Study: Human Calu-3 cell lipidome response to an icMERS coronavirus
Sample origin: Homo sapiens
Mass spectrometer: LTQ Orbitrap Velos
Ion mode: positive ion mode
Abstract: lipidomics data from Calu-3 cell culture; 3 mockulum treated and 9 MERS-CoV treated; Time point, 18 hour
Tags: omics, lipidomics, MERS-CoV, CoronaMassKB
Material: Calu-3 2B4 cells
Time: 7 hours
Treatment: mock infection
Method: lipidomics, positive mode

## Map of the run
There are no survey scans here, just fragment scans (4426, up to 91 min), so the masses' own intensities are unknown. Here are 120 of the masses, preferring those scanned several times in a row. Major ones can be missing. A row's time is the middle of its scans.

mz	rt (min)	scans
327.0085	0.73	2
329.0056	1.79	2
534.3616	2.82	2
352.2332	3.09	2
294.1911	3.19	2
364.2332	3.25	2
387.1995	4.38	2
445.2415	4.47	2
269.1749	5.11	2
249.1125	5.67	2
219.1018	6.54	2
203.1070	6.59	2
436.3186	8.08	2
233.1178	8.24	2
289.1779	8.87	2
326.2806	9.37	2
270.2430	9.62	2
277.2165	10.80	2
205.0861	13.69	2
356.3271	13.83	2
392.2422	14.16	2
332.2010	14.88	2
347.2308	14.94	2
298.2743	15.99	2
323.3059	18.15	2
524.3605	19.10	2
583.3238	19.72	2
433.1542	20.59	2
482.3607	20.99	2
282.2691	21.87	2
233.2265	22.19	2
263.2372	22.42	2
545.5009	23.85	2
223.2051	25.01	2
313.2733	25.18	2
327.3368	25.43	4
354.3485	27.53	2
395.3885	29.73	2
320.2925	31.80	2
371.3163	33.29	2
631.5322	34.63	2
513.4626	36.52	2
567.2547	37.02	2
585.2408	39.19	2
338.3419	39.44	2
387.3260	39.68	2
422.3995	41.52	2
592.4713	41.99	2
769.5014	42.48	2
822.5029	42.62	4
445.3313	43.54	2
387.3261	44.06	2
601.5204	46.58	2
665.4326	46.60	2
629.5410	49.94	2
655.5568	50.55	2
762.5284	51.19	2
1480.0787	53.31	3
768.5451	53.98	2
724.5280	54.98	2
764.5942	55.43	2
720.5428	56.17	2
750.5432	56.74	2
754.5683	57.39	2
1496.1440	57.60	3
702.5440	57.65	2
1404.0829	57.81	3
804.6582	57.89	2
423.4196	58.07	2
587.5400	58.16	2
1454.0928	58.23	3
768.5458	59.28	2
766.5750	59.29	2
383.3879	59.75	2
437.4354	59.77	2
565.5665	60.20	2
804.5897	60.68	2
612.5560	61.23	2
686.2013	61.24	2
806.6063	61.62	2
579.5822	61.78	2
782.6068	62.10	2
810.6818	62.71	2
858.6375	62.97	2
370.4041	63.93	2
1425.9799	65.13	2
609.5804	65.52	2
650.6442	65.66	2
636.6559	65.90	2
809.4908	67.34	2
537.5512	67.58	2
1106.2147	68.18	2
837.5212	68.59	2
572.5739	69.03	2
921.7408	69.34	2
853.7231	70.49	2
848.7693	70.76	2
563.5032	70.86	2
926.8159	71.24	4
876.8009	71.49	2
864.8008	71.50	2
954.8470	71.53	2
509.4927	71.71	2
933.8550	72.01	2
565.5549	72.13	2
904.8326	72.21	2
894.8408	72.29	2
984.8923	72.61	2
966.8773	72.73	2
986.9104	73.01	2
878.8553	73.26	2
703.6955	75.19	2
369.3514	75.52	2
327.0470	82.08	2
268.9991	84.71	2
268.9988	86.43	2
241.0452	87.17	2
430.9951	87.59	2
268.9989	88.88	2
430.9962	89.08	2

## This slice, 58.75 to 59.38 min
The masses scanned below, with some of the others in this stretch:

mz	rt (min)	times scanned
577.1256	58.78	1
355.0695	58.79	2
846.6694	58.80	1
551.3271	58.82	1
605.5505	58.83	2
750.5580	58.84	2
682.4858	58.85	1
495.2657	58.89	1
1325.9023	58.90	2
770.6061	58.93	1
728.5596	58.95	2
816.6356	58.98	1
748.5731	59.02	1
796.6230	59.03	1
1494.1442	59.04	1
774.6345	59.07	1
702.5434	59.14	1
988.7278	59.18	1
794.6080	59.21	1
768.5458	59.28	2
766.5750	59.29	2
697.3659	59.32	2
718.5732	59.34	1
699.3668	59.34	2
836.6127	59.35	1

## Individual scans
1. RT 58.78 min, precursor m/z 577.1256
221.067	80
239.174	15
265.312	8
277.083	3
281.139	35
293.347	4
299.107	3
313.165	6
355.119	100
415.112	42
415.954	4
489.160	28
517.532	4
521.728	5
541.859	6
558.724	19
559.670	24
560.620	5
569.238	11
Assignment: Likely siloxane background ion. A better scan would help confirm this.

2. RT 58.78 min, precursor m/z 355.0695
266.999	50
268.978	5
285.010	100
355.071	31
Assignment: Likely siloxane background ion.

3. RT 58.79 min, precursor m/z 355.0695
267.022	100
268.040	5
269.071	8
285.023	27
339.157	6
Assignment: Likely inorganic or metal-containing ion. A better scan would help confirm this.

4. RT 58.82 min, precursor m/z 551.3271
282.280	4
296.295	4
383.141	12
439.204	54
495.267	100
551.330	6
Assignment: Tentatively bis(2,4-ditert-butylphenyl) phenyl phosphate, CC(C)(C)c1ccc(OP(=O)(Oc2ccccc2)Oc2ccc(C(C)(C)C)cc2C(C)(C)C)c(C(C)(C)C)c1 (C34H47O4P, [M+H]+). Likely class: Organic phosphoric acids and derivatives.
Structure candidates for C34H47O4P [M+H]+, most likely first:
bis(2,4-ditert-butylphenyl) phenyl phosphate, CC(C)(C)c1ccc(OP(=O)(Oc2ccccc2)Oc2ccc(C(C)(C)C)cc2C(C)(C)C)c(C(C)(C)C)c1 (54%)
something else (46%)
Peak assignments:
m/z 551.330 C34H48O4P+ (precursor)
m/z 495.267 C30H40O4P+ (C4H8 lost)
m/z 439.204 C26H32O4P+
m/z 383.141 C22H24O4P+

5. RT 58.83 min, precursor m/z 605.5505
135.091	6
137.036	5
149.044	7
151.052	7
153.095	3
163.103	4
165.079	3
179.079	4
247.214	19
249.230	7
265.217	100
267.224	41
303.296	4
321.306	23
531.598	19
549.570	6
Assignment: The ion is C39H73O4+. A better scan would help confirm this.

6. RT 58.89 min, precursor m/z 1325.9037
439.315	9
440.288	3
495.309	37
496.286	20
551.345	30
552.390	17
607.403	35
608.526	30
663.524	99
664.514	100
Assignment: Best ion formula, uncertain: C84H127O8P2+. Another ion of the same compound would help confirm this. Much of the strong signal is not assigned to this ion.

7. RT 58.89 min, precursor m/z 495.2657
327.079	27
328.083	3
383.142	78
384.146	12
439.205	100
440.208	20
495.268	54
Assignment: Tentatively tris(4-tert-butylphenyl) phosphate, CC(C)(C)c1ccc(OP(=O)(Oc2ccc(C(C)(C)C)cc2)Oc2ccc(C(C)(C)C)cc2)cc1 (C30H39O4P, [M+H]+). Likely class: Organic phosphoric acids and derivatives.
Structure candidates for C30H39O4P [M+H]+, most likely first:
tris(4-tert-butylphenyl) phosphate, CC(C)(C)c1ccc(OP(=O)(Oc2ccc(C(C)(C)C)cc2)Oc2ccc(C(C)(C)C)cc2)cc1 (54%)
Tris(tert-butylphenyl) phosphate, CC(C)(C)c1ccccc1OP(=O)(Oc1ccccc1C(C)(C)C)Oc1ccccc1C(C)(C)C (9%)
tris[4-(2-methylpropyl)phenyl] phosphate, CC(C)Cc1ccc(OP(=O)(Oc2ccc(CC(C)C)cc2)Oc2ccc(CC(C)C)cc2)cc1 (6%)
something else (31%)
Peak assignments:
m/z 495.268 C30H40O4P+ (precursor)
m/z 439.205 C26H32O4P+ (C4H8 lost)
m/z 383.142 C22H24O4P+
m/z 327.079 C18H16O4P+

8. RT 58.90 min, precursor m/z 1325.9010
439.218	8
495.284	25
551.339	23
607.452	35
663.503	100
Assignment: Best ion formula, uncertain: C84H127O8P2+. Another ion of the same compound would help confirm this. Much of the strong signal is not assigned to this ion.

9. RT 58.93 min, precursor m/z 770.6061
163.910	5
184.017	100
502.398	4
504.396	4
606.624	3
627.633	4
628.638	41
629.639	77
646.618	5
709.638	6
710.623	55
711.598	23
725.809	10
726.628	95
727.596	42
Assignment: Best ion formula, uncertain: C44H85NO7P+.

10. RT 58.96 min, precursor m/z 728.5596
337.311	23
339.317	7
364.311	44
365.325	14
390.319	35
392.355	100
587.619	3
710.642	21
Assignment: Best ion formula, uncertain: C41H79NO7P+. A better scan would help confirm this.

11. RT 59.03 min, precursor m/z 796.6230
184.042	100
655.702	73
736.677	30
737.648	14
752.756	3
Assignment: Best ion formula, uncertain: C46H87NO7P+. A better scan would help confirm this.

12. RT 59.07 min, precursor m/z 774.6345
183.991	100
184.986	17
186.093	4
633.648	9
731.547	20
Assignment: Best ion formula, uncertain: C44H89NO7P+. A better scan would help confirm this.
Peak assignments:
m/z 183.991 C7H5O4P+•

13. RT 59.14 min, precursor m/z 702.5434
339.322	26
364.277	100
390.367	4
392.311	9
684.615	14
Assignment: C39H77NO7P+; most likely C39H76NO7P as [M+H]+. No structure assigned. Likely class: Glycerophospholipids. A better scan would help confirm this.

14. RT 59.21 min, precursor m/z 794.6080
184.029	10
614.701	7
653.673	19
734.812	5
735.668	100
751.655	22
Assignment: Best ion formula, uncertain: C46H85NO7P+. A better scan would help confirm this. Much of the strong signal is not assigned to this ion.

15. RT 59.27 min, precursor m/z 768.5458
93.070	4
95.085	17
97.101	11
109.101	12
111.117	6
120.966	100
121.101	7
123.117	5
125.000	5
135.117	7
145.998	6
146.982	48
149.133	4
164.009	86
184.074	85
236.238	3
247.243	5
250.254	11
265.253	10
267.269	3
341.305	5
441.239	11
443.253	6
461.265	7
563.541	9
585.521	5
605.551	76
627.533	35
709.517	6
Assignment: Small ions: 135.117 C10H15+, 123.117 C9H15+, 121.101 C9H13+, 111.117 C8H15+, 109.101 C8H13+, 97.101 C7H13+, 95.085 C7H11+. No formula scored well. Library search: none.

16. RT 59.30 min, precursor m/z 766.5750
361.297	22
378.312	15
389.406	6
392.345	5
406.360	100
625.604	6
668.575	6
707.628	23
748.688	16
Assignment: Best ion formula, uncertain: C44H81NO7P+. A better scan would help confirm this.
Peak assignments:
m/z 668.575 C40H79NO4P+ (C4H2O3 lost)
m/z 378.312 C20H45NO3P+

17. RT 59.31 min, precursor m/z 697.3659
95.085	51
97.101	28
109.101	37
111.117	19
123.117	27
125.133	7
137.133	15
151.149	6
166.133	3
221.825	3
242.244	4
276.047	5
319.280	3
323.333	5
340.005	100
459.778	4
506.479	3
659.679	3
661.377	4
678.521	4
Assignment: Small ions: 151.149 C11H19+, 137.133 C10H17+, 125.133 C9H17+, 123.117 C9H15+, 111.117 C8H15+, 109.101 C8H13+, 97.101 C7H13+, 95.085 C7H11+. No formula scored well. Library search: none.

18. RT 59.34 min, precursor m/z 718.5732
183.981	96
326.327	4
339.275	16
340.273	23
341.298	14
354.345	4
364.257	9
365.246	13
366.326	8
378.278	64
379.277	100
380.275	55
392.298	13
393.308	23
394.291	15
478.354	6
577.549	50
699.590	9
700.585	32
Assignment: Best ion formula, uncertain: C40H81NO7P+. A better scan would help confirm this.

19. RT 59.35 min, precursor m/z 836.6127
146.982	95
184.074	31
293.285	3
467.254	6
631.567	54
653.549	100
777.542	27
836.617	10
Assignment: C46H88NNaO8P+; most likely C46H88NO8P as [M+Na]+. No structure assigned. Likely class: Glycerophospholipids. A better scan would help confirm this.
Peak assignments:
m/z 836.617 C46H88NNaO8P+ (precursor)
m/z 777.542 C43H79NaO8P+ (C3H9N lost)
m/z 631.567 C41H75O4+
m/z 467.254 C23H41NaO6P+
m/z 146.982 C2H5NaO4P+

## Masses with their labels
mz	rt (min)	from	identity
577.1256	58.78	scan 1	probably a siloxane background ion
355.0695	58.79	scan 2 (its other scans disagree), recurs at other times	probably a siloxane background ion (perhaps background, or a peak's tail)
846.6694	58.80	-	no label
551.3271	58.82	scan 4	tentatively bis(2,4-ditert-butylphenyl) phenyl phosphate, C34H47O4P [M+H]+, usually a lab contaminant
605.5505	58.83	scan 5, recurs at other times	probably C39H73O4+ (perhaps background, or a peak's tail)
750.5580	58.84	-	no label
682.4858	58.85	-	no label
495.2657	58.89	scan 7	tentatively tris(4-tert-butylphenyl) phosphate, C30H39O4P [M+H]+, usually a lab contaminant
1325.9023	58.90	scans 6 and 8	tentatively C84H127O8P2+ (the spectrum may be mixed)
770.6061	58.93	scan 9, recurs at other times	tentatively C44H85NO7P+ (perhaps background, or a peak's tail)
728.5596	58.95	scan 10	tentatively C41H79NO7P+
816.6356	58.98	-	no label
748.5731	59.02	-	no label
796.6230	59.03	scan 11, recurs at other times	tentatively C46H87NO7P+ (perhaps background, or a peak's tail)
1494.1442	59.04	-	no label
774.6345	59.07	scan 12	tentatively C44H89NO7P+
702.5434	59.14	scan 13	probably C39H76NO7P [M+H]+
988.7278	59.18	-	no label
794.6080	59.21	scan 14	tentatively C46H85NO7P+ (the spectrum may be mixed)
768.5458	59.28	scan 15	no label
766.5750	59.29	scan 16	tentatively C44H81NO7P+
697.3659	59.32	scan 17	no label
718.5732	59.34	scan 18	tentatively C40H81NO7P+
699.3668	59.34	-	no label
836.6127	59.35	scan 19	probably C46H88NO8P [M+Na]+